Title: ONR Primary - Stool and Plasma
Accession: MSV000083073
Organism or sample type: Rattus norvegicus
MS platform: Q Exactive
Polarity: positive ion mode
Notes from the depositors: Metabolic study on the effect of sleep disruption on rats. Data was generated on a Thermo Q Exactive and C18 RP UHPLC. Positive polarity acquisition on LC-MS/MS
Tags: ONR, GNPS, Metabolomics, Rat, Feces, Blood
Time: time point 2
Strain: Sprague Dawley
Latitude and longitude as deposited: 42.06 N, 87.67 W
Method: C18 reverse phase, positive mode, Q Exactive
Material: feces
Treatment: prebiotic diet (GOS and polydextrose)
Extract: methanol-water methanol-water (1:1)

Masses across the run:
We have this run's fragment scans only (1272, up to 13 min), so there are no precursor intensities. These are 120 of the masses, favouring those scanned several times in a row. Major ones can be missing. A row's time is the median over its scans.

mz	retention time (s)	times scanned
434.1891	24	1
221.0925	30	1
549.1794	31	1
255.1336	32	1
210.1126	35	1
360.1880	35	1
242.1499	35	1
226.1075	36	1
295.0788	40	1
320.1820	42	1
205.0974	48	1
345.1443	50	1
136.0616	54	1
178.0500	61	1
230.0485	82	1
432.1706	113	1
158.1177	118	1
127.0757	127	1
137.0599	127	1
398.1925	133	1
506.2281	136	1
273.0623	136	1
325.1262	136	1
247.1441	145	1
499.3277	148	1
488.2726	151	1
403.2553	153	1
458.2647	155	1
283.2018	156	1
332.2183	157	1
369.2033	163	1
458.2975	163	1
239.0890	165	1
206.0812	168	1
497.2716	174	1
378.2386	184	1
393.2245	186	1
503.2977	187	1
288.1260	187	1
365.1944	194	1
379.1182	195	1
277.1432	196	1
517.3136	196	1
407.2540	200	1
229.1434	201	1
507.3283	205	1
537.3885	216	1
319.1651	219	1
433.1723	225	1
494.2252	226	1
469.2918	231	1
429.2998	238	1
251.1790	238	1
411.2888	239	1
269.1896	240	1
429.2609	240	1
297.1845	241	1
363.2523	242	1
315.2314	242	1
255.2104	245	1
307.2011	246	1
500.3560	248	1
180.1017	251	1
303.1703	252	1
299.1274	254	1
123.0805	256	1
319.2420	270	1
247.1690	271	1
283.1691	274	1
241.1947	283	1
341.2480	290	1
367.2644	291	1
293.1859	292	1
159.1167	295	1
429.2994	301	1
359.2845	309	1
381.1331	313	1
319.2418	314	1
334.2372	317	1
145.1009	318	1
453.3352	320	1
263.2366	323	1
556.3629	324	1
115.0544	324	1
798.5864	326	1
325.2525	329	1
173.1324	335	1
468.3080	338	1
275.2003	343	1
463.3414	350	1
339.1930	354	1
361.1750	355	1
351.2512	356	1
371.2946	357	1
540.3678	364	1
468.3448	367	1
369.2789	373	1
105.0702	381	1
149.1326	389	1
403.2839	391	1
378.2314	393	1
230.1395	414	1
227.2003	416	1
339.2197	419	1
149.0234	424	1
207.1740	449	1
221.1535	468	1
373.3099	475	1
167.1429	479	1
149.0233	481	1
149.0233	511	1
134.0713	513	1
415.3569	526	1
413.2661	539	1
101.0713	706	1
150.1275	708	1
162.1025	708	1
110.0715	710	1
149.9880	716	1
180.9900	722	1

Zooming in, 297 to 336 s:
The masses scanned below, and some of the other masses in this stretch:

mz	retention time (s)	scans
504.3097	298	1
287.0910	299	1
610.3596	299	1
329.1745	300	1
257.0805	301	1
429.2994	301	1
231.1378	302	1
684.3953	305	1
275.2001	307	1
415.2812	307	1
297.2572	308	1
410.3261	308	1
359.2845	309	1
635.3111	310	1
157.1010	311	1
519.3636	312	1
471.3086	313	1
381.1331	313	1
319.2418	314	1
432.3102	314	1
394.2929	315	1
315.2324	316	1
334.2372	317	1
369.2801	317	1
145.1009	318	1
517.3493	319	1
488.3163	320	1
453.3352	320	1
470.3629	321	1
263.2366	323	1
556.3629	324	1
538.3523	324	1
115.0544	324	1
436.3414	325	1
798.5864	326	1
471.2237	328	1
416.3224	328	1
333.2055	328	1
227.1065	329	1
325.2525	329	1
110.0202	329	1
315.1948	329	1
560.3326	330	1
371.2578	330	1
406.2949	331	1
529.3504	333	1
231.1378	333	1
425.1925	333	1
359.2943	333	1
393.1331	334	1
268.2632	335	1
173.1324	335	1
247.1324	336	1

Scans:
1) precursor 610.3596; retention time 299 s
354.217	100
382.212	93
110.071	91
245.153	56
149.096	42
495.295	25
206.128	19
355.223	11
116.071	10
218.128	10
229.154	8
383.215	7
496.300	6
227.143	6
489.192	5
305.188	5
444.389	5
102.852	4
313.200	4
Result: Fragments with one fitting formula: 149.096 C10H13O+, 116.071 C5H10NO2+, 110.071 C5H8N3+.

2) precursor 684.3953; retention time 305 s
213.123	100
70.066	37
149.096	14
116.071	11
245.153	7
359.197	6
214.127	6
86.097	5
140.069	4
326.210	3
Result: Fragments with one fitting formula: 116.071 C5H10NO2+, 70.066 C4H8N+.

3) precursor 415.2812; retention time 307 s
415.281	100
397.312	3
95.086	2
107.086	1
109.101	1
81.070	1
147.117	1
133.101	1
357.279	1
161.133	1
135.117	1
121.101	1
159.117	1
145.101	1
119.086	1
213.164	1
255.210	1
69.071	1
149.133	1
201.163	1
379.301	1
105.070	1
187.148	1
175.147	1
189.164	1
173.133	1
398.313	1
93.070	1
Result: The ion is C24H40NaO4+. Confidence 1.00. Class: Steroids and steroid derivatives.
Annotated peaks: 69.071 = C5H9+; 81.070 = C6H9+; 93.070 = C7H9+; 95.086 = C7H11+; 105.070 = C8H9+; 107.086 = C8H11+; 109.101 = C8H13+; 119.086 = C9H11+; 121.101 = C9H13+; 133.101 = C10H13+; 135.117 = C10H15+; 145.101 = C11H13+; 147.117 = C11H15+; 149.133 = C11H17+; 159.117 = C12H15+; 161.133 = C12H17+; 173.133 = C13H17+; 187.148 = C14H19+; 189.164 = C14H21+; 201.163 = C15H21+; 213.164 = C16H21+; 255.210 = C19H27+; 357.279 = C24H37O2+; 415.281 = C24H40NaO4+ precursor

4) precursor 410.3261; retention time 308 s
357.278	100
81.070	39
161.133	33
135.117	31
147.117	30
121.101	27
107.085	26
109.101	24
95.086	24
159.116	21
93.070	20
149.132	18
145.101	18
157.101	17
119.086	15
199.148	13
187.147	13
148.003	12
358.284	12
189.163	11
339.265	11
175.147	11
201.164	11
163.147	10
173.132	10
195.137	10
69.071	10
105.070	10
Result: [M+NH4]+ of C24H40O4. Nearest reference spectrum ChenoDeoxyCholic acid, CC(CCC(=O)O)C1CCC2C3C(O)CC4CC(O)CCC4(C)C3CCC12C; the fit is partial, so an isomer is as likely. Could also be Deoxycholic acid (CC(CCC(=O)O)C1CCC2C3CCC4CC(O)CCC4(C)C3CC(O)C12C). (Steroids and steroid derivatives).
Annotated peaks: 69.071 = C5H9+; 81.070 = C6H9+; 93.070 = C7H9+; 95.086 = C7H11+; 105.070 = C8H9+; 107.085 = C8H11+; 109.101 = C8H13+; 119.086 = C9H11+; 121.101 = C9H13+; 135.117 = C10H15+; 145.101 = C11H13+; 147.117 = C11H15+; 149.132 = C11H17+; 161.133 = C12H17+; 189.163 = C14H21+; 201.164 = C15H21+; 357.278 = C24H37O2+ (loss of 2 H2O + NH3)

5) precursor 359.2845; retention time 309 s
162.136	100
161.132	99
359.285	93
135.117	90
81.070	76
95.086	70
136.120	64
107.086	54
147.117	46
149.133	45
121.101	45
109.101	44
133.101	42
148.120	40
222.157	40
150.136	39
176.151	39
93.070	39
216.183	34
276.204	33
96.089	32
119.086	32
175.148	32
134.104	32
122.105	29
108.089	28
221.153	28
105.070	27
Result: Fragments with one fitting formula: 149.133 C11H17+, 147.117 C11H15+, 135.117 C10H15+, 133.101 C10H13+, 121.101 C9H13+, 119.086 C9H11+, 109.101 C8H13+, 107.086 C8H11+, 105.070 C8H9+, 95.086 C7H11+, 93.070 C7H9+, 81.070 C6H9+.

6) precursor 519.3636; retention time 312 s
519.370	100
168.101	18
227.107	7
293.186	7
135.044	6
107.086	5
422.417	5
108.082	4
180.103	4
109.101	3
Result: Fragments with one fitting formula: 109.101 C8H13+, 107.086 C8H11+.

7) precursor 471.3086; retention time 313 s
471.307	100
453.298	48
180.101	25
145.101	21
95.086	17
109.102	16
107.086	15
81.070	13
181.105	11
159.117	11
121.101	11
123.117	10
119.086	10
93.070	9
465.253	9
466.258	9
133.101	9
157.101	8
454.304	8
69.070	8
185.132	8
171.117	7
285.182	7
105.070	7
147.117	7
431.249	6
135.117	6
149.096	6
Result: Ion C27H44NaO5+, likely [M+Na]+ of C27H44O5; structure open. This scan alone may not settle the call. Confidence 0.80.
Annotated peaks: 69.070 = C5H9+; 81.070 = C6H9+; 93.070 = C7H9+; 95.086 = C7H11+; 105.070 = C8H9+; 107.086 = C8H11+; 109.102 = C8H13+; 119.086 = C9H11+; 121.101 = C9H13+; 123.117 = C9H15+; 133.101 = C10H13+; 135.117 = C10H15+; 145.101 = C11H13+; 147.117 = C11H15+; 149.096 = C10H13O+; 157.101 = C12H13+; 159.117 = C12H15+; 171.117 = C13H15+; 285.182 = C17H26NaO2+; 453.298 = C27H42NaO4+ (loss of H2O); 471.307 = C27H44NaO5+ precursor
Structure candidates for C27H44O5 [M+Na]+, most likely first: 2-Deoxyecdysone, CC(C(O)CCC(C)(C)O)C1CCC2(O)C3=CC(=O)C4CC(O)CCC4(C)C3CCC12C 11%; something else 89%

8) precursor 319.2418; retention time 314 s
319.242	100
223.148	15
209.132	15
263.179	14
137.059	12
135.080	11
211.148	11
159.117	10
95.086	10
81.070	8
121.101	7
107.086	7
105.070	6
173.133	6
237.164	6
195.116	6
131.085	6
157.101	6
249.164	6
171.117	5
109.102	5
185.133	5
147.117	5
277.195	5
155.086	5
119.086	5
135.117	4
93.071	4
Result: Best ion formula, uncertain: C24H31+. Confidence 0.77.
Annotated peaks: 81.070 = C6H9+; 93.071 = C7H9+; 95.086 = C7H11+; 105.070 = C8H9+; 107.086 = C8H11+; 109.102 = C8H13+; 119.086 = C9H11+; 121.101 = C9H13+; 131.085 = C10H11+; 135.117 = C10H15+; 147.117 = C11H15+; 155.086 = C12H11+; 157.101 = C12H13+; 159.117 = C12H15+; 171.117 = C13H15+; 173.133 = C13H17+; 185.133 = C14H17+; 195.116 = C15H15+; 209.132 = C16H17+; 211.148 = C16H19+; 223.148 = C17H19+ (loss of C7H12); 237.164 = C18H21+ (loss of C6H10); 249.164 = C19H21+ (loss of C5H10); 263.179 = C20H23+ (loss of C4H8); 277.195 = C21H25+ (loss of C3H6); 319.242 = C24H31+ precursor

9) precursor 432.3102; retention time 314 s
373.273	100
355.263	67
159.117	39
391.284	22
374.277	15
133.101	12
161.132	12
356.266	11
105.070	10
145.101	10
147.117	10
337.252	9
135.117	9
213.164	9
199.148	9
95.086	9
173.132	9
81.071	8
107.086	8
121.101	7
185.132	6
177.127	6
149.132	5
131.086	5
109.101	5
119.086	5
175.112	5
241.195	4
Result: Best ion formula, uncertain: C26H42NO4+. This ion alone may not settle the call. Confidence 0.85.
Annotated peaks: 81.071 = C6H9+; 95.086 = C7H11+; 105.070 = C8H9+; 107.086 = C8H11+; 109.101 = C8H13+; 119.086 = C9H11+; 121.101 = C9H13+; 131.086 = C10H11+; 133.101 = C10H13+; 135.117 = C10H15+; 145.101 = C11H13+; 147.117 = C11H15+; 149.132 = C11H17+; 159.117 = C12H15+; 161.132 = C12H17+; 173.132 = C13H17+; 175.112 = C12H15O+; 177.127 = C12H17O+; 185.132 = C14H17+; 199.148 = C15H19+; 213.164 = C16H21+; 337.252 = C24H33O+; 355.263 = C24H35O2+ (loss of C2H7NO2); 373.273 = C24H37O3+ (loss of C2H5NO); 391.284 = C24H39O4+ (loss of C2H3N)

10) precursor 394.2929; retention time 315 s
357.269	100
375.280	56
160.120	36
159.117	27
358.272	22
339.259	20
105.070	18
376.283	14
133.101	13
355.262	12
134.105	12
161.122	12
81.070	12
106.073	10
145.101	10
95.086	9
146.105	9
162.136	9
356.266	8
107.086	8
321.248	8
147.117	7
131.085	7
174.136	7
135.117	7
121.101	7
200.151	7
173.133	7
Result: Fragments with one fitting formula: 173.133 C13H17+, 159.117 C12H15+, 147.117 C11H15+, 145.101 C11H13+, 135.117 C10H15+, 133.101 C10H13+, 131.085 C10H11+, 121.101 C9H13+, 107.086 C8H11+, 105.070 C8H9+, 95.086 C7H11+, 81.070 C6H9+.

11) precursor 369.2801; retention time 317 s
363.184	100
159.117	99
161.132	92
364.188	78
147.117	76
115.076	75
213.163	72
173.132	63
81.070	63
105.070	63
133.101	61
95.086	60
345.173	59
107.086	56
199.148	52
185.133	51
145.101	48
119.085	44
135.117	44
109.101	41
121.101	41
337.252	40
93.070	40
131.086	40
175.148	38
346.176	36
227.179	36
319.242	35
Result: Fragments with one fitting formula: 173.132 C13H17+, 161.132 C12H17+, 159.117 C12H15+, 147.117 C11H15+, 145.101 C11H13+, 135.117 C10H15+, 133.101 C10H13+, 131.086 C10H11+, 121.101 C9H13+, 119.085 C9H11+, 115.076 C6H11O2+, 109.101 C8H13+, 107.086 C8H11+, 105.070 C8H9+, 95.086 C7H11+, 93.070 C7H9+, 81.070 C6H9+.

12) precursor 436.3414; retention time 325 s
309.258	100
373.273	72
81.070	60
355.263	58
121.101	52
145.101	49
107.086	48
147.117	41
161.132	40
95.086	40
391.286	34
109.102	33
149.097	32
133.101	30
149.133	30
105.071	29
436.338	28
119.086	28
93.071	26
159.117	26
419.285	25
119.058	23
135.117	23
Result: The ion is C26H46NO4+. Confidence 1.00. Class: Steroids and steroid derivatives.
Annotated peaks: 81.070 = C6H9+; 93.071 = C7H9+; 95.086 = C7H11+; 105.071 = C8H9+; 107.086 = C8H11+; 109.102 = C8H13+; 119.086 = C9H11+; 121.101 = C9H13+; 133.101 = C10H13+; 135.117 = C10H15+; 145.101 = C11H13+; 147.117 = C11H15+; 149.097 = C10H13O+; 149.133 = C11H17+; 159.117 = C12H15+; 161.132 = C12H17+; 309.258 = C23H33+; 355.263 = C24H35O2+; 373.273 = C24H37O3+; 391.286 = C24H39O4+ (loss of C2H7N); 436.338 = C26H46NO4+ precursor

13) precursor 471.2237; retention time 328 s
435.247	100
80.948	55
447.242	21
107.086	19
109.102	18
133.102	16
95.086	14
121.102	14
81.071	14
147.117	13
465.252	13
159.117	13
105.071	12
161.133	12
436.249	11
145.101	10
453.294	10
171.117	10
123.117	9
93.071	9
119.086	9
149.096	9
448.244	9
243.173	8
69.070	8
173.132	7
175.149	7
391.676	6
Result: Losses from the precursor: HCl to 435.247. Fragments with one fitting formula: 171.117 C13H15+, 161.133 C12H17+, 159.117 C12H15+, 149.096 C10H13O+, 147.117 C11H15+, 145.101 C11H13+, 133.102 C10H13+, 123.117 C9H15+, 121.102 C9H13+, 119.086 C9H11+, 109.102 C8H13+, 107.086 C8H11+, 105.071 C8H9+, 95.086 C7H11+, 93.071 C7H9+, 81.071 C6H9+, 69.070 C5H9+.

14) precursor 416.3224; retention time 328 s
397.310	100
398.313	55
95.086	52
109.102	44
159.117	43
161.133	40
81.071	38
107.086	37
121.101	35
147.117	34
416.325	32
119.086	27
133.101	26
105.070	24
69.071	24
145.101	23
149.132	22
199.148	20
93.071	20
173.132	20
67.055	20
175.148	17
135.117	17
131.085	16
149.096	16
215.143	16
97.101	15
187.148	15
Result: Best ion formula, uncertain: C27H43O3+. The selected precursor is its M+1 isotope peak. Confidence 0.72.

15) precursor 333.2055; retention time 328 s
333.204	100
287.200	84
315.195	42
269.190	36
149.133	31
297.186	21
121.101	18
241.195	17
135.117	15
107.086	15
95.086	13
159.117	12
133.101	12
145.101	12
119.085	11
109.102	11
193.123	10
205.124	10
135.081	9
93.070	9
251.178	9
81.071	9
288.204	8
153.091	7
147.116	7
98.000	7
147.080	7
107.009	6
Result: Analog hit: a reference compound | C=CC1(C)CC(O)C2(CCC3C(C)(C(=O)O)CCCC3(C)C2=O)C1 | [M+H]+ | delta -2.0157 | -H2. Ion C20H29O4+, neutral C20H28O4. Treat the relationship as a lead only.
Annotated peaks: 107.086 = C8H11+; 109.102 = C8H13+; 119.085 = C9H11+; 121.101 = C9H13+; 133.101 = C10H13+; 135.117 = C10H15+; 145.101 = C11H13+; 147.080 = C10H11O+; 149.133 = C11H17+; 159.117 = C12H15+; 193.123 = C12H17O2+; 241.195 = C18H25+ (loss of C2H4O4); 269.190 = C19H25O+ (loss of CH2O2 + H2O); 287.200 = C19H27O2+ (loss of CH2O2); 297.186 = C20H25O2+ (loss of 2 H2O); 315.195 = C20H27O3+ (loss of H2O); 333.204 = C20H29O4+ precursor

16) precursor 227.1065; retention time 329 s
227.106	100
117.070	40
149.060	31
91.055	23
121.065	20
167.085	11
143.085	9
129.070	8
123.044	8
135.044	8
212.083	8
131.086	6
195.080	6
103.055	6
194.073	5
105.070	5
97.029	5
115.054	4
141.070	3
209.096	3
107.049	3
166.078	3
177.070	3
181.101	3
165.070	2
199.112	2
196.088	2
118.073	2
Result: [M+H]+ of C15H14O2; best candidate, uncertain: Pinosylvin methyl ether, COc1cc(O)cc(C=Cc2ccccc2)c1. Confidence 0.65. Class: Stilbenes.
Annotated peaks: 91.055 = C7H7+; 97.029 = C5H5O2+; 103.055 = C8H7+; 105.070 = C8H9+; 107.049 = C7H7O+; 115.054 = C9H7+; 117.070 = C9H9+; 121.065 = C8H9O+; 123.044 = C7H7O2+; 129.070 = C10H9+ (loss of C5H6O2); 131.086 = C10H11+ (loss of C5H4O2); 135.044 = C8H7O2+ (loss of C7H8); 141.070 = C11H9+ (loss of C4H6O2); 143.085 = C11H11+ (loss of C4H4O2); 149.060 = C9H9O2+ (loss of C6H6); 165.070 = C13H9+ (loss of C2H6O2); 167.085 = C13H11+ (loss of C2H4O2); 177.070 = C14H9+; 181.101 = C14H13+ (loss of CH2O2); 194.073 = C14H10O+•; 195.080 = C14H11O+ (loss of CH4O); 199.112 = C14H15O+ (loss of CO); 209.096 = C15H13O+ (loss of H2O); 212.083 = C14H12O2+•; 227.106 = C15H15O2+ precursor
Structure candidates for C15H14O2 [M+H]+, most likely first: Pinosylvin methyl ether, COc1cc(O)cc(C=Cc2ccccc2)c1 65%; C=C1C(OC)=CC(=O)C1C=Cc1ccccc1 4%; 5-methoxy-2-[(E)-2-phenylethenyl]phenol, COc1ccc(C=Cc2ccccc2)c(O)c1 3%; something else 28%

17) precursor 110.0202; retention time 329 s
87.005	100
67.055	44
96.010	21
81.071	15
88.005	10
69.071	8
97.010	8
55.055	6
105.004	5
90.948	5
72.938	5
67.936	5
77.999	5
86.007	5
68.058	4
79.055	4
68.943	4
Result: Reads as inorganic or metal-containing ion. This scan alone may not settle the call. Confidence 0.89.

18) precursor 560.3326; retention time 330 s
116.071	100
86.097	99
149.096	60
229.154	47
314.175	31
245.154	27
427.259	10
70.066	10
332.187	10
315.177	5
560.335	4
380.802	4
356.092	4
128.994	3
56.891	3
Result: Ranked ion formulas (unconfirmed): C30H46N3O7+, score 0.59. If right, neutral C30H45N3O7, [M+H]+. Under C30H46N3O7+: peaks explained: 427.259 C25H35N2O4+, 332.187 C19H26NO4+, 314.175 C19H24NO3+, 245.154 C16H21O2+, 229.154 C11H21N2O3+, 149.096 C10H13O+, 116.071 C5H10NO2+, 86.097 C5H12N+, 70.066 C4H8N+.

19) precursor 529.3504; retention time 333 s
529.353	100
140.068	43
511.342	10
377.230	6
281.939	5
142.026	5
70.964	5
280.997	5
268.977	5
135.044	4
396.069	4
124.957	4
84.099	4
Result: Best ion formula, uncertain: C30H50NaO6+. This scan alone may not settle the call.

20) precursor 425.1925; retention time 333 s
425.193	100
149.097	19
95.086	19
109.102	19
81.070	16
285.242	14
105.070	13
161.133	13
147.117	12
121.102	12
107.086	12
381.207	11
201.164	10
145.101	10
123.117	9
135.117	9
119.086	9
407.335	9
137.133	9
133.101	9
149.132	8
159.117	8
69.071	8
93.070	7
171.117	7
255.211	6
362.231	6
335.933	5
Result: Ranked ion formulas (unconfirmed): C18H34O9P+, score 0.14; C21H33N2O3S2+, score 0.09. Fragments with one fitting formula: 171.117 C13H15+, 161.133 C12H17+, 159.117 C12H15+, 149.132 C11H17+, 149.097 C10H13O+, 147.117 C11H15+, 145.101 C11H13+, 137.133 C10H17+, 135.117 C10H15+, 133.101 C10H13+, 123.117 C9H15+, 121.102 C9H13+, 119.086 C9H11+, 109.102 C8H13+, 107.086 C8H11+, 105.070 C8H9+, 95.086 C7H11+, 93.070 C7H9+, 81.070 C6H9+.

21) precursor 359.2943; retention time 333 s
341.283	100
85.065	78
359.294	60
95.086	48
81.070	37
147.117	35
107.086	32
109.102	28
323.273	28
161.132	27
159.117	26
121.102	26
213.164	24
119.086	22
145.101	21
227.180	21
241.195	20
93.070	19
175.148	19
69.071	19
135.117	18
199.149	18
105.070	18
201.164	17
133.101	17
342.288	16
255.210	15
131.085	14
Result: The ion is C24H39O2+. Confidence 1.00. Class: Steroids and steroid derivatives.
Annotated peaks: 69.071 = C5H9+; 81.070 = C6H9+; 85.065 = C5H9O+; 93.070 = C7H9+; 95.086 = C7H11+; 105.070 = C8H9+; 107.086 = C8H11+; 109.102 = C8H13+; 119.086 = C9H11+; 121.102 = C9H13+; 131.085 = C10H11+; 133.101 = C10H13+; 135.117 = C10H15+; 145.101 = C11H13+; 147.117 = C11H15+; 159.117 = C12H15+; 161.132 = C12H17+; 175.148 = C13H19+; 199.149 = C15H19+; 201.164 = C15H21+; 213.164 = C16H21+; 227.180 = C17H23+; 241.195 = C18H25+; 323.273 = C24H35+ (loss of 2 H2O); 341.283 = C24H37O+ (loss of H2O); 359.294 = C24H39O2+ precursor

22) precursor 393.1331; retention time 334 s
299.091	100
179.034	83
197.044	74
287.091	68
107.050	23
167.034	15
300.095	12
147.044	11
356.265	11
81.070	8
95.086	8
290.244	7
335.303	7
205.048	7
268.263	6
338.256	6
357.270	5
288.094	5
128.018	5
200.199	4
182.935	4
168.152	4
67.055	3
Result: Ion C23H21O6+, likely [M+H]+ of C23H20O6; structure open. Confidence 0.98. Class: Diarylheptanoids.
Annotated peaks: 81.070 = C6H9+; 95.086 = C7H11+; 107.050 = C7H7O+; 147.044 = C9H7O2+; 167.034 = C8H7O4+; 179.034 = C9H7O4+; 197.044 = C9H9O5+; 287.091 = C16H15O5+; 299.091 = C17H15O5+ (loss of C6H6O)
Structure candidates for C23H20O6 [M+H]+, most likely first: COc1cc(O)c(Cc2ccccc2O)c(O)c1C(=O)C=Cc1ccc(O)cc1 17%; methylphelligrin A, COc1cc2c(c(O)c1Cc1ccccc1O)C(=O)CC(c1ccc(O)cc1)O2 14%; Methylphelligrin B, COc1cc(O)c2c(c1Cc1ccccc1O)OC(c1ccc(O)cc1)CC2=O 11%; COc1cc(O)c(Cc2ccccc2O)c2c1C(=O)CC(c1ccc(O)cc1)O2 (in silico) 10%; something else 48%

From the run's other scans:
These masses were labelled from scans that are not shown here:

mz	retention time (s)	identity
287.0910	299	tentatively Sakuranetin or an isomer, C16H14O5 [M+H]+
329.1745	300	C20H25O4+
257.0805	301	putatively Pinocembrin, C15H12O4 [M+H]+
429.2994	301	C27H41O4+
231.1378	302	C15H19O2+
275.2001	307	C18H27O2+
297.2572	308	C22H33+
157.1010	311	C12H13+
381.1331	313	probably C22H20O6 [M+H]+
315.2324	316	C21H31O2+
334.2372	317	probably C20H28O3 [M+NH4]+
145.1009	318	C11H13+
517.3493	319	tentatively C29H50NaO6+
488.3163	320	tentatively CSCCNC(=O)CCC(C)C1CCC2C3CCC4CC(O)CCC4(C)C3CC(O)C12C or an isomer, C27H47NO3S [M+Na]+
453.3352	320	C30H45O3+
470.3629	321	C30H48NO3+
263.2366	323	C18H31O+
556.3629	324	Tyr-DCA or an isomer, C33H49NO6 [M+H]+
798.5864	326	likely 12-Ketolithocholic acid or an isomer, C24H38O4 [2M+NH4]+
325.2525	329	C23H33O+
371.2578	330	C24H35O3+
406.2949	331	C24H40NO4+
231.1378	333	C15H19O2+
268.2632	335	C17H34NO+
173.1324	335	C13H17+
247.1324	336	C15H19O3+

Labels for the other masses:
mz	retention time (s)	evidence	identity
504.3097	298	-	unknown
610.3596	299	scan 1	unknown
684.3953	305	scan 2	unknown
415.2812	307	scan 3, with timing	probably [M+Na]+ of the molecule that gives 410.3261 (tentatively ChenoDeoxyCholic acid or an isomer)
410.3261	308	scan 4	tentatively ChenoDeoxyCholic acid or an isomer, C24H40O4 [M+NH4]+
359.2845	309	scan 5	unknown
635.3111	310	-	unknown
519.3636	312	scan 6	unknown
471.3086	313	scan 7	probably C27H44O5 [M+Na]+
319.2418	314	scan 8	tentatively C24H31+
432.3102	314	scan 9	tentatively C26H42NO4+
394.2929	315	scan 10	unknown
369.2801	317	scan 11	unknown
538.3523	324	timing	probably [M+H-H2O]+ of the molecule that gives 556.3629 (Tyr-DCA or an isomer)
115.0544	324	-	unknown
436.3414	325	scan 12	C26H46NO4+
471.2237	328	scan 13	unknown
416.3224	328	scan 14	perhaps an isotope peak of C27H43O3+
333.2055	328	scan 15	probably C20H28O4 [M+H]+
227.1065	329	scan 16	tentatively Pinosylvin methyl ether, C15H14O2 [M+H]+
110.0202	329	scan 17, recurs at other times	probably an inorganic or metal-containing ion (perhaps background, or a peak's tail)
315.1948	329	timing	probably [M+H-H2O]+ of the molecule that gives 333.2055 (C20H28O4)
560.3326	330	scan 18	unknown
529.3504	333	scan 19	tentatively C30H50NaO6+
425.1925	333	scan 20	unknown
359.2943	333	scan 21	C24H39O2+
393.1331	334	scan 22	probably C23H20O6 [M+H]+

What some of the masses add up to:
- At 308 s, 2 masses probably come from one molecule, tentatively ChenoDeoxyCholic acid or an isomer (C24H40O4): 410.3261 [M+NH4]+ and 415.2812 [M+Na]+.
- At 324 s, 2 masses probably come from one molecule, Tyr-DCA or an isomer (C33H49NO6): 556.3629 [M+H]+ and 538.3523 [M+H-H2O]+.
- At 328 s, 2 masses probably come from one molecule, C20H28O4: 333.2055 [M+H]+ and 315.1948 [M+H-H2O]+.